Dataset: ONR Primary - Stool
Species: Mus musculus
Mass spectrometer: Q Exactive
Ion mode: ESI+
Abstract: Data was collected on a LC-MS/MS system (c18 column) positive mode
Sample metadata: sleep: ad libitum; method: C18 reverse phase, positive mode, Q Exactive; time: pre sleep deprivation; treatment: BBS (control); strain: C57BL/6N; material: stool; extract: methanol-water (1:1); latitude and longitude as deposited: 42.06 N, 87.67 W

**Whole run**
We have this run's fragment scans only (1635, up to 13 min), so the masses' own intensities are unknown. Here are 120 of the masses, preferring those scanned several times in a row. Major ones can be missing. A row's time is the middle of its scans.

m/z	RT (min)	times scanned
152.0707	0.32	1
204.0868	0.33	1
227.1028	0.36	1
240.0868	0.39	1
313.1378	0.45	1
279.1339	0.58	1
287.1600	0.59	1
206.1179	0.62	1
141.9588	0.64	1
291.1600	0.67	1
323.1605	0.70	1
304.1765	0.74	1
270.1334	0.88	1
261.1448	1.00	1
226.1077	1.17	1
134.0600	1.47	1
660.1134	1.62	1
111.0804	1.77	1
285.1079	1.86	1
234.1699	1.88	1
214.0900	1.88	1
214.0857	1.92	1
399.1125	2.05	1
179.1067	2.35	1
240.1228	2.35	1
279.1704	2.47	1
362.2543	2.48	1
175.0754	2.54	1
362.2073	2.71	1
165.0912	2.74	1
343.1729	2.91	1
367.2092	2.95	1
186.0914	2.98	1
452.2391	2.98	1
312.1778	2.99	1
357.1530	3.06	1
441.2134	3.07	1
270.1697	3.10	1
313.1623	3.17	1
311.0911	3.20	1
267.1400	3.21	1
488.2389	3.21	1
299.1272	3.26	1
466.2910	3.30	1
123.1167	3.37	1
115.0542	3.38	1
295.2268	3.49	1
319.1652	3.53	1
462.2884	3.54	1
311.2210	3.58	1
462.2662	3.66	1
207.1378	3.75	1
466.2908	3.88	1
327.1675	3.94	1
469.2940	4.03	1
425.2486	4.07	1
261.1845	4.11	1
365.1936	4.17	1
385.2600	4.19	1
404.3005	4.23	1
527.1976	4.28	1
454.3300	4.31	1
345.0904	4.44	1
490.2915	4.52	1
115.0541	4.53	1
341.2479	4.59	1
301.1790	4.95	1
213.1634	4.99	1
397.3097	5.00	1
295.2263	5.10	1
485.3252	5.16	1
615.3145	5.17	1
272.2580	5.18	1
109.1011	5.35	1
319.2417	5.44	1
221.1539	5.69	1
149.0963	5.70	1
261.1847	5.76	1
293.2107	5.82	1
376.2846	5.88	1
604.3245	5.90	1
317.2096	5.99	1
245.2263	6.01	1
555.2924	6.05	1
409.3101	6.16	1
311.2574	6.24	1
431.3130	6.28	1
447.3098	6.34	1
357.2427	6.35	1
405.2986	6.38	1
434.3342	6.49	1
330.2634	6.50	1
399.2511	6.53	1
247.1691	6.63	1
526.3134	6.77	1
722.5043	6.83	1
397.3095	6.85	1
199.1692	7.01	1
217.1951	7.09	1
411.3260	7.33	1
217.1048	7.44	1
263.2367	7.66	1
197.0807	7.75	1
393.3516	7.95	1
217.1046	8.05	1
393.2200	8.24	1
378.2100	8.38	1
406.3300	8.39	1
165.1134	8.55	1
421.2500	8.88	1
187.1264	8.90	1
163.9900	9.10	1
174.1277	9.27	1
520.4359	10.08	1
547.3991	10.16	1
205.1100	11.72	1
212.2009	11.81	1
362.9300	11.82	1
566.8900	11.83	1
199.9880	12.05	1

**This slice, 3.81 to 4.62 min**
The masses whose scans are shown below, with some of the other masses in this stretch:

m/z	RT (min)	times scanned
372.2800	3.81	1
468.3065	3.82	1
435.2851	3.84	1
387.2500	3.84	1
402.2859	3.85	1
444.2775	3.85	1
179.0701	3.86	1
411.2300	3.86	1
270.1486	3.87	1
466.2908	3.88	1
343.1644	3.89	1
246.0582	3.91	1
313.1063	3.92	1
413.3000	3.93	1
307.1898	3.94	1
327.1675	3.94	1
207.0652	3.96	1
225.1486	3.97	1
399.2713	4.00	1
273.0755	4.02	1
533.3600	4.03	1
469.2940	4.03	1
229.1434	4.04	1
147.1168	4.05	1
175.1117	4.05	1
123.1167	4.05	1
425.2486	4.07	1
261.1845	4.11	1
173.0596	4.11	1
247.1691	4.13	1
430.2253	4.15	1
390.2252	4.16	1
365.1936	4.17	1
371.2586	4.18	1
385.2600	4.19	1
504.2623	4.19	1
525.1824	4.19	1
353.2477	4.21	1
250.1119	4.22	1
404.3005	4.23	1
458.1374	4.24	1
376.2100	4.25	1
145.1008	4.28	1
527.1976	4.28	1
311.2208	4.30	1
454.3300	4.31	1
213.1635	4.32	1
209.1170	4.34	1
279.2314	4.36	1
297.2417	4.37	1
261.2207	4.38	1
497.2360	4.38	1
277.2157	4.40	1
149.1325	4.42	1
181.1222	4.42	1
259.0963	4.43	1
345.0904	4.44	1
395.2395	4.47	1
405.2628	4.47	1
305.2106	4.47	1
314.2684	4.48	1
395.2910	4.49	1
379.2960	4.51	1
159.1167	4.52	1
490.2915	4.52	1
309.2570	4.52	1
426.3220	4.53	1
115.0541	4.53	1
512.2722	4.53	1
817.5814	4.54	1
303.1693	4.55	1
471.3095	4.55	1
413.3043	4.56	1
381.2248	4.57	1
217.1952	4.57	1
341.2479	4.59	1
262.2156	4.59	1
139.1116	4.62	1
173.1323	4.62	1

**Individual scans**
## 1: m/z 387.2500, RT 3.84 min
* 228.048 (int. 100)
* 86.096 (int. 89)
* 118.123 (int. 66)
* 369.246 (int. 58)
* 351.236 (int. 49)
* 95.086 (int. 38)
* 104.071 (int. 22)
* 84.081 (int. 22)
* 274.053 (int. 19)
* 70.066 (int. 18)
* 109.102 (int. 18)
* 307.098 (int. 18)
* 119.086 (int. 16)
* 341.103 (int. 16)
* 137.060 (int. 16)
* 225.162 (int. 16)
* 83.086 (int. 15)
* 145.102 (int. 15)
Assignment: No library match. No formula scored well. By mass alone: 145.102 C11H13+, 119.086 C9H11+, 118.123 C6H16NO+, 109.102 C8H13+, 104.071 C4H10NO2+, 95.086 C7H11+, 86.096 C5H12N+, 84.081 C5H10N+, 83.086 C6H11+, 70.066 C4H8N+. Commonly read as 86.096 (leucine or isoleucine immonium), 84.081 (lysine or pipecolate immonium), 70.066 (proline immonium), though other structures fit.

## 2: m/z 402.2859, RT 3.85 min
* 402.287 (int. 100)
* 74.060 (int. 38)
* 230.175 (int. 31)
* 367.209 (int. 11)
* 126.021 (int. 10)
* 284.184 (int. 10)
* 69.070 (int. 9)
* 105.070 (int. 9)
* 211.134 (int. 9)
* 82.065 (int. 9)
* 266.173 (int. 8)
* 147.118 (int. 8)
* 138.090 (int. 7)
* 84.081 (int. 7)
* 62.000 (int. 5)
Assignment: Best ion formula, uncertain: C21H40NO6+. A better scan would help confirm this.
Assigned peaks: 69.070: C5H9+; 74.060: C3H8NO+; 82.065: C5H8N+; 84.081: C5H10N+; 105.070: C8H9+; 147.118: C11H15+; 211.134: C12H19O3+ loss of C9H21NO3; 230.175: C12H24NO3+ loss of C9H16O3; 402.287: C21H40NO6+ precursor

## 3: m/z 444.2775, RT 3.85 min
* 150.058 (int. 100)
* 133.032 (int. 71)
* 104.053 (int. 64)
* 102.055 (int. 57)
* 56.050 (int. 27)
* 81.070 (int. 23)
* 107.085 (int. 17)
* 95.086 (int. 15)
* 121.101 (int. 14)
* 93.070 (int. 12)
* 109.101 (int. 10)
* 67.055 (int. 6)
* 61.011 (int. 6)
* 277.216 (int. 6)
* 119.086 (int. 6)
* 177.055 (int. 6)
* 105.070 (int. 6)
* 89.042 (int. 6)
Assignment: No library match. Formula candidates: C23H42NO5S+ 0.88. Assuming C23H42NO5S+: peaks explained: 277.216 C18H29O2+, 177.055 C10H9O3+, 150.058 C5H12NO2S+, 133.032 C5H9O2S+, 121.101 C9H13+, 119.086 C9H11+, 109.101 C8H13+, 107.085 C8H11+, 105.070 C8H9+, 104.053 C4H10NS+, 102.055 C4H8NO2+, 95.086 C7H11+, 93.070 C7H9+, 89.042 C4H9S+, 81.070 C6H9+, 67.055 C5H7+, 61.011 C2H5S+, 56.050 C3H6N+.

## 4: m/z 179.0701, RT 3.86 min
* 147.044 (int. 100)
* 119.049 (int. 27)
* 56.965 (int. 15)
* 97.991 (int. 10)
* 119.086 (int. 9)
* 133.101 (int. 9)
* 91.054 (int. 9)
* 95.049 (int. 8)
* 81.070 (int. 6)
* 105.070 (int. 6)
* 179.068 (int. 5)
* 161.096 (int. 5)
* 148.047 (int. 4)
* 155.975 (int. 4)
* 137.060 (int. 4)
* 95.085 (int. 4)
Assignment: [M+H]+ of C10H10O3; best candidate, uncertain: Methyl 4-hydroxycinnamate, COC(=O)C=Cc1ccc(O)cc1. Likely class: Cinnamic acids and derivatives.
Assigned peaks: 81.070: C6H9+ loss of C4H2O3; 91.054: C7H7+ loss of C3H4O3; 95.049: C6H7O+ loss of C4H4O2; 95.085: C7H11+ loss of C3O3; 105.070: C8H9+ loss of C2H2O3; 119.049: C8H7O+ loss of C2H4O2; 137.060: C8H9O2+ loss of C2H2O; 147.044: C9H7O2+ loss of CH4O
Candidates for C10H10O3 [M+H]+, with the chance of each: Methyl 4-hydroxycinnamate, COC(=O)C=Cc1ccc(O)cc1 (0.64); methyl (2E)-3-(3-hydroxyphenyl)acrylate, COC(=O)C=Cc1cccc(O)c1 (0.04); other (0.32)

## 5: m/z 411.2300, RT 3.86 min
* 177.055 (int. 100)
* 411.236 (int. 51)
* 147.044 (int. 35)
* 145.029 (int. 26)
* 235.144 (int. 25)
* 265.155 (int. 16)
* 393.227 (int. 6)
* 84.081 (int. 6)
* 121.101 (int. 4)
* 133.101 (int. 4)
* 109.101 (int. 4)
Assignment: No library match. Formula candidates: C21H35N2O4S+ 0.17. By mass alone: 84.081 C5H10N+.

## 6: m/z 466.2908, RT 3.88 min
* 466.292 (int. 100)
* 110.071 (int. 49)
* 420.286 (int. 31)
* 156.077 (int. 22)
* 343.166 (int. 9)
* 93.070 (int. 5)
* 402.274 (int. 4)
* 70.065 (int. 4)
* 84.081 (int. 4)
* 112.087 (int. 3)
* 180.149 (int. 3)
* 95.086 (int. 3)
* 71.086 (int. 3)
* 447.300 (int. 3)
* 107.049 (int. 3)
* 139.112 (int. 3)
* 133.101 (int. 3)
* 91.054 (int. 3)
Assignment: Best ion formula, uncertain: C24H40N3O6+.
Assigned peaks: 70.065: C4H8N+; 71.086: C5H11+; 84.081: C5H10N+; 91.054: C7H7+; 93.070: C7H9+; 95.086: C7H11+; 107.049: C7H7O+; 110.071: C5H8N3+; 112.087: C5H10N3+; 133.101: C10H13+; 139.112: C9H15O+; 156.077: C6H10N3O2+; 180.149: C10H18N3+; 402.274: C23H36N3O3+ loss of CH2O2 + H2O; 420.286: C23H38N3O4+ loss of CH2O2; 466.292: C24H40N3O6+ precursor

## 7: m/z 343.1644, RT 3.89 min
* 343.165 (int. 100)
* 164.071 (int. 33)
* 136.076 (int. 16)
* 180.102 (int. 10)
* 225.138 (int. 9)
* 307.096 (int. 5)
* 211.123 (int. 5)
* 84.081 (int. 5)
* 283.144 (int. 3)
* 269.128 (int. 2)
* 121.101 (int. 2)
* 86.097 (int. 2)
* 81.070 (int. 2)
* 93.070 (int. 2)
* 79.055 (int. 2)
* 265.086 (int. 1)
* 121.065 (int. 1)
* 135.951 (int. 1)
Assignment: Best ion formula, uncertain: C19H23N2O4+. Possibly formed in the source.
Assigned peaks: 79.055: C6H7+; 81.070: C6H9+; 84.081: C5H10N+; 86.097: C5H12N+; 93.070: C7H9+; 121.065: C8H9O+; 121.101: C9H13+; 136.076: C8H10NO+; 164.071: C9H10NO2+ loss of C10H13NO2; 180.102: C10H14NO2+ loss of C9H9NO2; 211.123: C14H15N2+ loss of C5H8O4; 225.138: C15H17N2+ loss of C4H6O4; 265.086: C17H13O3+; 269.128: C16H17N2O2+ loss of C3H6O2; 283.144: C17H19N2O2+ loss of C2H4O2; 343.165: C19H23N2O4+ precursor

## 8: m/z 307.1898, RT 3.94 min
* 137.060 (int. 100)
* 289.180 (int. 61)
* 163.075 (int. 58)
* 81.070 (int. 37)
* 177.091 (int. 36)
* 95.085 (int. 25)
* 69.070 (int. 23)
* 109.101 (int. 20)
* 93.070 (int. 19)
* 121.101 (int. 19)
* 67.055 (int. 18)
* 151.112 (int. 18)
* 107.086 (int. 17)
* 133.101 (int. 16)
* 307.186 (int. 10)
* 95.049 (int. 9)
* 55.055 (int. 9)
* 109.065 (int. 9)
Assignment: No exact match. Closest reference: FA 18:2;O3 ([M+H-2H2O]+ 293.2111), shifted by +13.9793 (+O -H2). That gives C18H27O4+. The scaffold is a hypothesis.
Assigned peaks: 55.055: C4H7+; 67.055: C5H7+; 69.070: C5H9+; 81.070: C6H9+; 93.070: C7H9+; 95.049: C6H7O+; 95.085: C7H11+; 107.086: C8H11+; 109.065: C7H9O+ loss of C11H18O3; 109.101: C8H13+ loss of C10H14O4; 121.101: C9H13+ loss of C9H14O4; 133.101: C10H13+ loss of C8H14O4; 137.060: C8H9O2+ loss of C10H18O2; 151.112: C10H15O+ loss of C8H12O3; 163.075: C10H11O2+ loss of C8H16O2; 177.091: C11H13O2+ loss of C7H14O2; 289.180: C18H25O3+ loss of H2O

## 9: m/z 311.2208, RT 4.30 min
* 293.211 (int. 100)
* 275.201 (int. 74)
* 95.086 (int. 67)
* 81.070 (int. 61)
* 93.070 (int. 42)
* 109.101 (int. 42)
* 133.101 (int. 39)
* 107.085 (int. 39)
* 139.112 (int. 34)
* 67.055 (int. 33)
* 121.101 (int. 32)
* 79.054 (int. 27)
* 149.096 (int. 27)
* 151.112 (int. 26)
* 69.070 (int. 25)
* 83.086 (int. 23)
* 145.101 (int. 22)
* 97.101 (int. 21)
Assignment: Ion formula C18H31O4+; adduct and structure open.
Assigned peaks: 67.055: C5H7+; 69.070: C5H9+; 79.054: C6H7+; 81.070: C6H9+; 83.086: C6H11+; 93.070: C7H9+; 95.086: C7H11+; 97.101: C7H13+; 107.085: C8H11+; 109.101: C8H13+; 121.101: C9H13+ loss of C9H18O4; 133.101: C10H13+ loss of C8H18O4; 139.112: C9H15O+ loss of C9H16O3; 145.101: C11H13+; 149.096: C10H13O+ loss of C8H18O3; 151.112: C10H15O+ loss of C8H16O3; 275.201: C18H27O2+ loss of 2 H2O; 293.211: C18H29O3+ loss of H2O

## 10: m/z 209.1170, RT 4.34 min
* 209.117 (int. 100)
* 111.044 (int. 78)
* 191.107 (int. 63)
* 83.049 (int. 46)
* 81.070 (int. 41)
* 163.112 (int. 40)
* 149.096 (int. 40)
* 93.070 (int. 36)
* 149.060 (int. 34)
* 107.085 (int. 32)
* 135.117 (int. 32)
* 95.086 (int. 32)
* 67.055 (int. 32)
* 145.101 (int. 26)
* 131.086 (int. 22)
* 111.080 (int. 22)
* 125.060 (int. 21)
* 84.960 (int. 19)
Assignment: Ion formula C12H17O3+; adduct and structure open.
Assigned peaks: 67.055: C5H7+ loss of C7H10O3; 81.070: C6H9+ loss of C6H8O3; 83.049: C5H7O+ loss of C7H10O2; 93.070: C7H9+ loss of C5H8O3; 95.086: C7H11+ loss of C5H6O3; 107.085: C8H11+ loss of C4H6O3; 111.044: C6H7O2+ loss of C6H10O; 111.080: C7H11O+ loss of C5H6O2; 125.060: C7H9O2+ loss of C5H8O; 131.086: C10H11+ loss of C2H6O3; 135.117: C10H15+ loss of C2H2O3; 145.101: C11H13+ loss of CH2O2 + H2O; 149.060: C9H9O2+ loss of C3H8O; 149.096: C10H13O+ loss of C2H4O2; 163.112: C11H15O+ loss of CH2O2; 191.107: C12H15O2+ loss of H2O; 209.117: C12H17O3+ precursor

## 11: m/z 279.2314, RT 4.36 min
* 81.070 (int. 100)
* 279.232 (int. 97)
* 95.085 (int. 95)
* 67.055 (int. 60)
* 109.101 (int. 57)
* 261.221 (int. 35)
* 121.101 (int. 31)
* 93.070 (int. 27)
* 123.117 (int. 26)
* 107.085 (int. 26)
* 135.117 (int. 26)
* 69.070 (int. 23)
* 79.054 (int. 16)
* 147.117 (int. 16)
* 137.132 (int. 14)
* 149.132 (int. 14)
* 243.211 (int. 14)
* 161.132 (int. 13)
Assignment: Ion formula C18H31O2+; adduct and structure open.
Assigned peaks: 67.055: C5H7+; 69.070: C5H9+; 79.054: C6H7+; 81.070: C6H9+ loss of C12H22O2; 93.070: C7H9+ loss of C11H22O2; 95.085: C7H11+ loss of C11H20O2; 107.085: C8H11+ loss of C10H20O2; 109.101: C8H13+ loss of C10H18O2; 121.101: C9H13+ loss of C9H18O2; 123.117: C9H15+ loss of C9H16O2; 135.117: C10H15+ loss of C8H16O2; 137.132: C10H17+ loss of C8H14O2; 147.117: C11H15+ loss of C7H16O2; 149.132: C11H17+ loss of C7H14O2; 161.132: C12H17+ loss of C6H14O2; 243.211: C18H27+ loss of 2 H2O; 261.221: C18H29O+ loss of H2O; 279.232: C18H31O2+ precursor

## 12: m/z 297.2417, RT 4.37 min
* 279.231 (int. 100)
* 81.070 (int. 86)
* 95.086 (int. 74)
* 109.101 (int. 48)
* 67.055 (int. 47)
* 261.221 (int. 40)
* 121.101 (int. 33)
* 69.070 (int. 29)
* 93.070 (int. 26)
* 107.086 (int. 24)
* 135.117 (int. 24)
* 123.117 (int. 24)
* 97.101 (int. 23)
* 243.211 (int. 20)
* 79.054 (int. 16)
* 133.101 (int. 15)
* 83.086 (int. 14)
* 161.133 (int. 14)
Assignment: Ion formula C18H33O3+; adduct and structure open.
Assigned peaks: 67.055: C5H7+; 69.070: C5H9+; 79.054: C6H7+; 81.070: C6H9+; 83.086: C6H11+; 93.070: C7H9+; 95.086: C7H11+; 97.101: C7H13+; 107.086: C8H11+ loss of C10H22O3; 109.101: C8H13+ loss of C10H20O3; 121.101: C9H13+ loss of C9H20O3; 123.117: C9H15+ loss of C9H18O3; 133.101: C10H13+; 135.117: C10H15+ loss of C8H18O3; 161.133: C12H17+; 243.211: C18H27+ loss of 3 H2O; 261.221: C18H29O+ loss of 2 H2O; 279.231: C18H31O2+ loss of H2O

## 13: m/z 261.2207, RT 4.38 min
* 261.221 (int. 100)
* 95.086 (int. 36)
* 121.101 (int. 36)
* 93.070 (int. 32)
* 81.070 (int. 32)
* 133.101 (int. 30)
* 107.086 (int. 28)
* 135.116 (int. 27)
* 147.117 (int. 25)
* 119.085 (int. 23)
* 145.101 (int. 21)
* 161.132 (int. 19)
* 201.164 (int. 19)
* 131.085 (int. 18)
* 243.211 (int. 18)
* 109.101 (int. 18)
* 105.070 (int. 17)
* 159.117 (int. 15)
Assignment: Ion formula C18H29O+; adduct and structure open.
Assigned peaks: 81.070: C6H9+ loss of C12H20O; 93.070: C7H9+ loss of C11H20O; 95.086: C7H11+ loss of C11H18O; 105.070: C8H9+ loss of C10H20O; 107.086: C8H11+ loss of C10H18O; 109.101: C8H13+ loss of C10H16O; 119.085: C9H11+ loss of C9H18O; 121.101: C9H13+ loss of C9H16O; 131.085: C10H11+ loss of C8H18O; 133.101: C10H13+ loss of C8H16O; 135.116: C10H15+ loss of C8H14O; 145.101: C11H13+ loss of C7H16O; 147.117: C11H15+ loss of C7H14O; 159.117: C12H15+ loss of C6H14O; 161.132: C12H17+ loss of C6H12O; 201.164: C15H21+ loss of C3H8O; 243.211: C18H27+ loss of H2O; 261.221: C18H29O+ precursor

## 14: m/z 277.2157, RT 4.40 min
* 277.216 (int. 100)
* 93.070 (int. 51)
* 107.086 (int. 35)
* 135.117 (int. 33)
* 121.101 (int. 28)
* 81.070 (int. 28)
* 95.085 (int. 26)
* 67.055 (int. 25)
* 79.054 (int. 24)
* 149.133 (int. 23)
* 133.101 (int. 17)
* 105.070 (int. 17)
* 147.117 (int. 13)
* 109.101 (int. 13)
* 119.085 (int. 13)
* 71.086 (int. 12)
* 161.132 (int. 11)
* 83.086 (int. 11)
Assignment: Ion formula C18H29O2+; adduct and structure open.
Assigned peaks: 67.055: C5H7+; 71.086: C5H11+; 79.054: C6H7+ loss of C12H22O2; 81.070: C6H9+ loss of C12H20O2; 83.086: C6H11+ loss of C12H18O2; 93.070: C7H9+ loss of C11H20O2; 95.085: C7H11+ loss of C11H18O2; 105.070: C8H9+ loss of C10H20O2; 107.086: C8H11+ loss of C10H18O2; 109.101: C8H13+ loss of C10H16O2; 119.085: C9H11+ loss of C9H18O2; 121.101: C9H13+ loss of C9H16O2; 133.101: C10H13+ loss of C8H16O2; 135.117: C10H15+ loss of C8H14O2; 147.117: C11H15+ loss of C7H14O2; 149.133: C11H17+ loss of C7H12O2; 161.132: C12H17+ loss of C6H12O2; 277.216: C18H29O2+ precursor

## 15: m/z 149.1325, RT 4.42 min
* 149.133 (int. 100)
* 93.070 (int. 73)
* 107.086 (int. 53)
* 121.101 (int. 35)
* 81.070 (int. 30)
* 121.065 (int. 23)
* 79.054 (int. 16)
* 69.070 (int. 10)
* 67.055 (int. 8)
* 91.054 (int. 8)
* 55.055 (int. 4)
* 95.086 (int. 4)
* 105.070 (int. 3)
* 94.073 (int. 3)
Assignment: Ion formula C11H17+; adduct and structure open.
Assigned peaks: 55.055: C4H7+ loss of C7H10; 67.055: C5H7+ loss of C6H10; 69.070: C5H9+ loss of C6H8; 79.054: C6H7+ loss of C5H10; 81.070: C6H9+ loss of C5H8; 91.054: C7H7+ loss of C4H10; 93.070: C7H9+ loss of C4H8; 95.086: C7H11+ loss of C4H6; 105.070: C8H9+ loss of C3H8; 107.086: C8H11+ loss of C3H6; 121.101: C9H13+ loss of C2H4; 149.133: C11H17+ precursor

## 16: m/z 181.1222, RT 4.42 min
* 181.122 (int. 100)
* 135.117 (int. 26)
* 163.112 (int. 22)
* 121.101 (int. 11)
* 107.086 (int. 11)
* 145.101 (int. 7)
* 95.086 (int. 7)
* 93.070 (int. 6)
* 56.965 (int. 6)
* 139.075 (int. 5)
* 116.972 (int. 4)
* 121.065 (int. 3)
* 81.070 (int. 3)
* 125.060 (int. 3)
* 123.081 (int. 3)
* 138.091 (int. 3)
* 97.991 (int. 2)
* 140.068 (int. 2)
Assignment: [M+H]+, C11H16O2, C1CCC2(C)OC(=O)C=C2C1(C)C, Dihydroactinidiolide [level 2] No standard was run, so an isomer is possible.
Assigned peaks: 81.070: C6H9+ loss of C5H8O2; 93.070: C7H9+ loss of C4H8O2; 95.086: C7H11+ loss of C4H6O2; 107.086: C8H11+ loss of C3H6O2; 121.065: C8H9O+ loss of C3H8O; 121.101: C9H13+ loss of C2H4O2; 123.081: C8H11O+ loss of C3H6O; 125.060: C7H9O2+ loss of C4H8; 135.117: C10H15+ loss of CH2O2; 139.075: C8H11O2+ loss of C3H6; 145.101: C11H13+ loss of 2 H2O; 163.112: C11H15O+ loss of H2O; 181.122: C11H17O2+ precursor

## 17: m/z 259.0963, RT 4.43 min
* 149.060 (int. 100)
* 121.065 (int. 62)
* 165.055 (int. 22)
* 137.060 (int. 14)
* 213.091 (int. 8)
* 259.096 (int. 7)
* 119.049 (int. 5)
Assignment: [M+H]+ of C15H14O4: O-Desmethylangolensin, CC(C(=O)c1ccc(O)cc1O)c1ccc(O)cc1.
Assigned peaks: 119.049: C8H7O+ loss of C7H8O3; 121.065: C8H9O+ (*C(C)c1ccc(O)cc1); 137.060: C8H9O2+ loss of C7H6O2; 149.060: C9H9O2+ (*C(=O)C(C)c1ccc(O)cc1); 165.055: C9H9O3+ (*C(C)C(=O)c1ccc(O)cc1O); 213.091: C14H13O2+ loss of CH2O2; 259.096: C15H15O4+ precursor
Candidates for C15H14O4 [M+H]+, with the chance of each: O-Desmethylangolensin, CC(C(=O)c1ccc(O)cc1O)c1ccc(O)cc1 (0.97); other (0.03)

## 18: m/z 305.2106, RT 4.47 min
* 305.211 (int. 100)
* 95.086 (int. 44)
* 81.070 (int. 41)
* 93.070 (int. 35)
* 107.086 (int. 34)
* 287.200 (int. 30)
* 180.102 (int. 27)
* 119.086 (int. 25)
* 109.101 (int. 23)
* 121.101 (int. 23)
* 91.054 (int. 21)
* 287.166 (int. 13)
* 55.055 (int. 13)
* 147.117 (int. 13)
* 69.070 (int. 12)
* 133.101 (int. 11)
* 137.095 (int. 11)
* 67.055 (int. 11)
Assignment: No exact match. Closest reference: FA 18:4 ([M+H]+ 277.2162), shifted by +27.9949 (+CO). That gives C19H28O3 ([M+H]+). Treat the relationship as a lead only.
Assigned peaks: 55.055: C4H7+; 67.055: C5H7+; 69.070: C5H9+; 81.070: C6H9+; 91.054: C7H7+; 93.070: C7H9+; 95.086: C7H11+; 107.086: C8H11+ loss of C11H18O3; 109.101: C8H13+ loss of C11H16O3; 119.086: C9H11+ loss of C10H18O3; 121.101: C9H13+ loss of C10H16O3; 133.101: C10H13+ loss of C9H16O3; 137.095: C9H13O+ loss of C10H16O2; 147.117: C11H15+ loss of C8H14O3; 287.200: C19H27O2+ loss of H2O; 305.211: C19H29O3+ precursor

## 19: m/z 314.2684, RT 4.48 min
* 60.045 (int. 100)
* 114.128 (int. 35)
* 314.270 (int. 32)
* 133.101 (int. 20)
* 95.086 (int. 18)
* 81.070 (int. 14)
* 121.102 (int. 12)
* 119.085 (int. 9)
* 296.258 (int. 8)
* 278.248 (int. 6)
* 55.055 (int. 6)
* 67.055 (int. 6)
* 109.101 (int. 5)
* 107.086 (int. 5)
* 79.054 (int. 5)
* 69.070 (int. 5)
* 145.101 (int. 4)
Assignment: Ion formula C18H36NO3+; adduct and structure open.
Assigned peaks: 55.055: C4H7+; 60.045: C2H6NO+; 67.055: C5H7+; 69.070: C5H9+; 79.054: C6H7+; 81.070: C6H9+; 95.086: C7H11+; 107.086: C8H11+; 109.101: C8H13+; 114.128: C7H16N+; 119.085: C9H11+; 121.102: C9H13+; 133.101: C10H13+; 145.101: C11H13+; 278.248: C18H32NO+ loss of 2 H2O; 296.258: C18H34NO2+ loss of H2O; 314.270: C18H36NO3+ precursor
Candidates for C18H35NO3 [M+H]+, with the chance of each: 12-[5-hydroxy-6-(hydroxymethyl)piperidin-2-yl]dodecan-2-one, CC(=O)CCCCCCCCCCC1CCC(O)C(CO)N1 (0.06); Prosopinine, CCC(=O)CCCCCCCCCC1CCC(O)C(CO)N1 (0.05); 12-[5-hydroxy-6-(hydroxymethyl)piperidin-2-yl]dodecan-6-one, CCCCCC(=O)CCCCCCC1CCC(O)C(CO)N1 (0.04); other (0.85)

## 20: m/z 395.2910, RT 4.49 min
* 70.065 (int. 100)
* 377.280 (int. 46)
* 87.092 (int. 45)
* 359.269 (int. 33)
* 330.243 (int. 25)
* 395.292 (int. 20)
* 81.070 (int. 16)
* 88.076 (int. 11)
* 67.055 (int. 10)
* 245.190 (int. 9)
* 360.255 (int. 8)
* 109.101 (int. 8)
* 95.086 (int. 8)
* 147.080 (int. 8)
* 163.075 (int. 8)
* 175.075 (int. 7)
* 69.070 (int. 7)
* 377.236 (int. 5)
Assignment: Ion C22H39N2O4+, likely [M+H]+ of C22H38N2O4; structure open.
Assigned peaks: 67.055: C5H7+; 69.070: C5H9+; 70.065: C4H8N+; 81.070: C6H9+; 87.092: C4H11N2+; 88.076: C4H10NO+; 95.086: C7H11+; 109.101: C8H13+; 147.080: C10H11O+; 163.075: C10H11O2+; 175.075: C11H11O2+; 245.190: C17H25O+ loss of C5H14N2O3; 330.243: C21H32NO2+; 359.269: C22H35N2O2+ loss of 2 H2O; 360.255: C22H34NO3+ loss of H2O + NH3; 377.280: C22H37N2O3+ loss of H2O; 395.292: C22H39N2O4+ precursor

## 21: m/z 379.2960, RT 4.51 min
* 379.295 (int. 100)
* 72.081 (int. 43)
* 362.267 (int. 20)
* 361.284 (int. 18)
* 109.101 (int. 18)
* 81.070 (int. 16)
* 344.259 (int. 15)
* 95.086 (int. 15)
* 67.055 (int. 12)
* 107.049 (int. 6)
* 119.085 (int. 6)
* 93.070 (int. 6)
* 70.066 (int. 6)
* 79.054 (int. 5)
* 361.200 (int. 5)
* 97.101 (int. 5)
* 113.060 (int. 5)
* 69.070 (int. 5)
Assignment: Ion C22H39N2O3+, likely [M+H]+ of C22H38N2O3; structure open.
Assigned peaks: 67.055: C5H7+; 69.070: C5H9+; 70.066: C4H8N+; 72.081: C4H10N+; 79.054: C6H7+; 81.070: C6H9+; 93.070: C7H9+; 95.086: C7H11+; 97.101: C7H13+; 107.049: C7H7O+; 109.101: C8H13+; 113.060: C6H9O2+; 119.085: C9H11+; 344.259: C22H34NO2+ loss of H2O + NH3; 361.284: C22H37N2O2+ loss of H2O; 362.267: C22H36NO3+ loss of NH3; 379.295: C22H39N2O3+ precursor

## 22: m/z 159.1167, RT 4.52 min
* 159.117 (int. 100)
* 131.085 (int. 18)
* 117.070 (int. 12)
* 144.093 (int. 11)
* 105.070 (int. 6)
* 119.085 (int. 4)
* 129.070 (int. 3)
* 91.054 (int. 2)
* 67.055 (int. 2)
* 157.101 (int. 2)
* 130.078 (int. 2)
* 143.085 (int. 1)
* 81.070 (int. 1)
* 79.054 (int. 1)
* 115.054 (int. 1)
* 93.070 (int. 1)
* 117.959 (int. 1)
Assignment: Ion formula C12H15+; adduct and structure open.
Assigned peaks: 67.055: C5H7+ loss of C7H8; 79.054: C6H7+ loss of C6H8; 81.070: C6H9+ loss of C6H6; 91.054: C7H7+ loss of C5H8; 93.070: C7H9+ loss of C5H6; 105.070: C8H9+ loss of C4H6; 115.054: C9H7+ loss of C3H8; 117.070: C9H9+ loss of C3H6; 119.085: C9H11+ loss of C3H4; 129.070: C10H9+ loss of C2H6; 130.078: C10H10+•; 131.085: C10H11+ loss of C2H4; 143.085: C11H11+ loss of CH4; 144.093: C11H12+•; 159.117: C12H15+ precursor

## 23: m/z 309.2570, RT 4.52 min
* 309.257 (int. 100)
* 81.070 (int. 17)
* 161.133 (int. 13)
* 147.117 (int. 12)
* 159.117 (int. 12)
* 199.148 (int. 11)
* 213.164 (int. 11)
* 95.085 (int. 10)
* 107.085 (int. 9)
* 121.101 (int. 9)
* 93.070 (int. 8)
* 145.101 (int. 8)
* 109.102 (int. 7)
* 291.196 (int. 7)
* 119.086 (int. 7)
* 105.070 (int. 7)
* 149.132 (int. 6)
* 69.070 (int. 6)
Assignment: Ion formula C23H33+; adduct and structure open. Another ion of the same compound would help confirm this.
Assigned peaks: 69.070: C5H9+; 81.070: C6H9+; 93.070: C7H9+; 95.085: C7H11+; 105.070: C8H9+; 107.085: C8H11+; 109.102: C8H13+; 119.086: C9H11+ loss of C14H22; 121.101: C9H13+ loss of C14H20; 145.101: C11H13+ loss of C12H20; 147.117: C11H15+ loss of C12H18; 149.132: C11H17+ loss of C12H16; 159.117: C12H15+ loss of C11H18; 161.133: C12H17+ loss of C11H16; 199.148: C15H19+ loss of C8H14; 213.164: C16H21+ loss of C7H12; 309.257: C23H33+ precursor

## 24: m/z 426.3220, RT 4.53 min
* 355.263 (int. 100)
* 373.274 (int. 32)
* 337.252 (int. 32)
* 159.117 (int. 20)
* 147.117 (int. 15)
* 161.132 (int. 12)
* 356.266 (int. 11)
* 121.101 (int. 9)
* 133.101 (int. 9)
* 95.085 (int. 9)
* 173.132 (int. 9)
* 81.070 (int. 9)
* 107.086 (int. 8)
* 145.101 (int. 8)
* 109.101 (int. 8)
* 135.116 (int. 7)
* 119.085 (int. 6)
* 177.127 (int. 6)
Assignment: [M+NH4]+ of C24H40O5, probably Muricholic acid, CC(CCC(=O)O)C1CCC2C3C(O)C(O)C4CC(O)CCC4(C)C3CCC12C. Likely class: Steroids and steroid derivatives.
Assigned peaks: 81.070: C6H9+; 95.085: C7H11+; 107.086: C8H11+; 109.101: C8H13+; 119.085: C9H11+; 121.101: C9H13+; 133.101: C10H13+; 135.116: C10H15+; 145.101: C11H13+; 147.117: C11H15+; 159.117: C12H15+; 161.132: C12H17+; 173.132: C13H17+; 177.127: C12H17O+; 337.252: C24H33O+; 355.263: C24H35O2+; 373.274: C24H37O3+ loss of 2 H2O + NH3
Candidates for C24H40O5 [M+NH4]+, with the chance of each: Muricholic acid, CC(CCC(=O)O)C1CCC2C3C(O)C(O)C4CC(O)CCC4(C)C3CCC12C (0.73); CC(CCC(=O)O)C1CCC2C3C(O)CC4CC(O)CCC4(C)C3C(O)CC12C (0.05); other (0.22)

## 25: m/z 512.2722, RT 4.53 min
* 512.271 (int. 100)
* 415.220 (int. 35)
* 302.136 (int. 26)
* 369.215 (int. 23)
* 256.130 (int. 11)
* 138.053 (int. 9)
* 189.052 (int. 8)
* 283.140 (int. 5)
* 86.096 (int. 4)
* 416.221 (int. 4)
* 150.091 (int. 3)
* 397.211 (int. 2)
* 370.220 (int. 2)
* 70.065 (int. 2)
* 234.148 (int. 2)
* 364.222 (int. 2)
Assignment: Ion C26H39N3NaO6+, likely [M+Na]+ of C26H39N3O6; structure open.
Assigned peaks: 70.065: C4H8N+; 86.096: C5H12N+; 138.053: C5H9NNaO2+; 150.091: C9H12NO+; 189.052: C9H10NaO3+; 234.148: C12H21NNaO2+; 369.215: C20H30N2NaO3+ loss of C6H9NO3; 415.220: C21H32N2NaO5+ loss of C5H7NO; 512.271: C26H39N3NaO6+ precursor

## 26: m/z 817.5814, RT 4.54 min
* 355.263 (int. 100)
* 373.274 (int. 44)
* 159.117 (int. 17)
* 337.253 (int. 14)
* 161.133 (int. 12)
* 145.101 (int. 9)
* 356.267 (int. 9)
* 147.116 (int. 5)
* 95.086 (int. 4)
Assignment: Elutes with scan 24, and the two masses fit one molecule, C24H40O5, as [M+NH4]+ there and [2M+H]+ here. The ion is then C48H81O10+.
Assigned peaks: 95.086: C7H11+; 145.101: C11H13+; 147.116: C11H15+; 159.117: C12H15+; 161.133: C12H17+; 337.253: C24H33O+; 355.263: C24H35O2+; 373.274: C24H37O3+

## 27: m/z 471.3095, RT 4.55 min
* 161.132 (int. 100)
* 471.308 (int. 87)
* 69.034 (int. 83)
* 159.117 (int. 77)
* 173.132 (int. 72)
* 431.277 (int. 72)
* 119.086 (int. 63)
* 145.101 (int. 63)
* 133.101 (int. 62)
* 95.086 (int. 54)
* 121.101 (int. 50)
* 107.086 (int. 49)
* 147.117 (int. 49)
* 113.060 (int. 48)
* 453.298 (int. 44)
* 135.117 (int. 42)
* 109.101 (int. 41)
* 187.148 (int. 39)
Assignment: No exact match. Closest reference: a known compound, CC1(C(=O)O)CCC2(C)CCC3(C)C(=C2C1)CC(=O)C1C2(C)CCC(=O)C(C)(C)C2CCC13C ([M+H]+ 469.3312), shifted by +1.9793 (+O -CH2). Formula C29H42O5, [M+H]+. The scaffold is a hypothesis.
Assigned peaks: 69.034: C4H5O+; 95.086: C7H11+; 107.086: C8H11+; 109.101: C8H13+; 119.086: C9H11+; 121.101: C9H13+; 133.101: C10H13+; 135.117: C10H15+; 145.101: C11H13+; 147.117: C11H15+; 159.117: C12H15+; 161.132: C12H17+; 173.132: C13H17+; 187.148: C14H19+; 453.298: C29H41O4+ loss of H2O; 471.308: C29H43O5+ precursor

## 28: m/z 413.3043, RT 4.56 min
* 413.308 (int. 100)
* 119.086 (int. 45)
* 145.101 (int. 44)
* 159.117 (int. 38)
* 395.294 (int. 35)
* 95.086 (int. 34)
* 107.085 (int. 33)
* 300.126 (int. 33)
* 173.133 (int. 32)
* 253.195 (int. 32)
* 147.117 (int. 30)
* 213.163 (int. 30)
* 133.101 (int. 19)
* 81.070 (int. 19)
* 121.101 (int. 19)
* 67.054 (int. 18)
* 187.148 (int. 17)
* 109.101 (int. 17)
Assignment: Ion formula C27H41O3+; adduct and structure open.
Assigned peaks: 67.054: C5H7+; 81.070: C6H9+; 95.086: C7H11+; 107.085: C8H11+; 109.101: C8H13+; 119.086: C9H11+; 121.101: C9H13+; 133.101: C10H13+; 145.101: C11H13+; 147.117: C11H15+; 159.117: C12H15+; 173.133: C13H17+; 187.148: C14H19+; 213.163: C16H21+; 253.195: C19H25+ loss of C8H16O3; 395.294: C27H39O2+ loss of H2O; 413.308: C27H41O3+ precursor

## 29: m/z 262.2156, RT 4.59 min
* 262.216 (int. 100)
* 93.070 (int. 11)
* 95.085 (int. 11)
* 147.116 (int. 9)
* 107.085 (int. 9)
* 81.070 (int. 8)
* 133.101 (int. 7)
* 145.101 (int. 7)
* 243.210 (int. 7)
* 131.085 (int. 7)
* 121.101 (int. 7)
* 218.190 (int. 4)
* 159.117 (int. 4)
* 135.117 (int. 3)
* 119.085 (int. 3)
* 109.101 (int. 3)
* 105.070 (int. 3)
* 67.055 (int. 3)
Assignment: Best ion formula, uncertain: C17H28NO+.
Assigned peaks: 67.055: C5H7+ loss of C12H21NO; 81.070: C6H9+ loss of C11H19NO; 93.070: C7H9+ loss of C10H19NO; 95.085: C7H11+ loss of C10H17NO; 105.070: C8H9+ loss of C9H19NO; 107.085: C8H11+ loss of C9H17NO; 109.101: C8H13+ loss of C9H15NO; 119.085: C9H11+ loss of C8H17NO; 121.101: C9H13+ loss of C8H15NO; 131.085: C10H11+ loss of C7H17NO; 133.101: C10H13+ loss of C7H15NO; 135.117: C10H15+ loss of C7H13NO; 145.101: C11H13+ loss of C6H15NO; 147.116: C11H15+ loss of C6H13NO; 159.117: C12H15+ loss of C5H13NO; 218.190: C15H24N+ loss of C2H4O; 262.216: C17H28NO+ precursor

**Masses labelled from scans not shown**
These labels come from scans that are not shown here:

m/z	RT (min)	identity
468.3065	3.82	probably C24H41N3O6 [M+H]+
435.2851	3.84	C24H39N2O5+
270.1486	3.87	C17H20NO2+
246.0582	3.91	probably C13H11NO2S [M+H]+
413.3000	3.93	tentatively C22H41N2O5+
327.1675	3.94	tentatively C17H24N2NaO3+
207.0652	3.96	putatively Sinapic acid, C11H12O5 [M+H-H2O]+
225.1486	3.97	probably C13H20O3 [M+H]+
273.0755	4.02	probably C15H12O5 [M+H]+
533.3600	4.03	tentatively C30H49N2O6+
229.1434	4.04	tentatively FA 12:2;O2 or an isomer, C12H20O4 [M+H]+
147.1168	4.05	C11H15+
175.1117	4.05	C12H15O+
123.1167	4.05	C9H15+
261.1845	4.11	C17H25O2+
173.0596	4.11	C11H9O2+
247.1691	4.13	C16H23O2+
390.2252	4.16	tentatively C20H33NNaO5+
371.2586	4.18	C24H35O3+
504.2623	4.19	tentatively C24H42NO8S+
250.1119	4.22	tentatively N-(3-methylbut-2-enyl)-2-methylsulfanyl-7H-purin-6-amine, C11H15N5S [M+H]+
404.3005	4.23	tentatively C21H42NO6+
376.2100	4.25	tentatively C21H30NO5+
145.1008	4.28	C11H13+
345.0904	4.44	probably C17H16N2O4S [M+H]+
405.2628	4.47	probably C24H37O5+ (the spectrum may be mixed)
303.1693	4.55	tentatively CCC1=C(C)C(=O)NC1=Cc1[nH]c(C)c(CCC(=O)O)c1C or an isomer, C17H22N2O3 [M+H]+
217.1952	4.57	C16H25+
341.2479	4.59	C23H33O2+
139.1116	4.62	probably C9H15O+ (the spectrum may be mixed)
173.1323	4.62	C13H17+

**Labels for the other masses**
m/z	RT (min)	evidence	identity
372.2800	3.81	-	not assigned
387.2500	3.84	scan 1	not assigned
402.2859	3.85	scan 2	tentatively C21H40NO6+
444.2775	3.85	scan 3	not assigned
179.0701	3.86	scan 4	tentatively Methyl 4-hydroxycinnamate, C10H10O3 [M+H]+
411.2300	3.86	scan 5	not assigned
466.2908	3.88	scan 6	tentatively C24H40N3O6+
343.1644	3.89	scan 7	tentatively C19H23N2O4+
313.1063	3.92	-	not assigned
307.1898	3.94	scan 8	C18H27O4+
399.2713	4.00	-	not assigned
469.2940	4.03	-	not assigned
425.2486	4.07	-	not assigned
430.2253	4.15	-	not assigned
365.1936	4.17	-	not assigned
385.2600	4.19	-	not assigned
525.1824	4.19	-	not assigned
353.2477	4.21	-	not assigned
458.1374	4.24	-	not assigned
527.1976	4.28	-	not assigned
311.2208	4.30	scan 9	C18H31O4+
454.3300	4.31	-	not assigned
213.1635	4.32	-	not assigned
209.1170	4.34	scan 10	C12H17O3+
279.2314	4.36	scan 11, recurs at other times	C18H31O2+ (perhaps background, or a peak's tail)
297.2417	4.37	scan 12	C18H33O3+
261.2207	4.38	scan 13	C18H29O+
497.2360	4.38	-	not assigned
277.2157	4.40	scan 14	C18H29O2+
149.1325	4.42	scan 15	C11H17+
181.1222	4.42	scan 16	putatively Dihydroactinidiolide, C11H16O2 [M+H]+
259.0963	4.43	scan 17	O-Desmethylangolensin, C15H14O4 [M+H]+
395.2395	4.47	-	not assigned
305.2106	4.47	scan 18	probably C19H28O3 [M+H]+
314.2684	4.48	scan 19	C18H36NO3+
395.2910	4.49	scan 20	probably C22H38N2O4 [M+H]+
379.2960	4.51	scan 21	probably C22H38N2O3 [M+H]+
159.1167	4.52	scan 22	C12H15+
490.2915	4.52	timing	probably [M+H]+ of the molecule that gives 512.2722 (C26H39N3O6)
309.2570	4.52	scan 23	probably C23H33+
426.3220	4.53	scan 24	likely Muricholic acid, C24H40O5 [M+NH4]+
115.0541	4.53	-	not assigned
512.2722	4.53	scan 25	probably C26H39N3O6 [M+Na]+
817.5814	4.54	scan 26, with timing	probably [2M+H]+ of the molecule that gives 426.3220 (likely Muricholic acid)
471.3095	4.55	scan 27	probably C29H42O5 [M+H]+
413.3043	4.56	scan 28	C27H41O3+
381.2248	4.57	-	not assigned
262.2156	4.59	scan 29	tentatively C17H28NO+

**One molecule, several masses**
- At 4.53 min, 2 masses probably come from one molecule, likely Muricholic acid (C24H40O5): 426.3220 [M+NH4]+ and 817.5814 [2M+H]+.
- At 4.53 min, 2 masses probably come from one molecule, C26H39N3O6: 512.2722 [M+Na]+ and 490.2915 [M+H]+.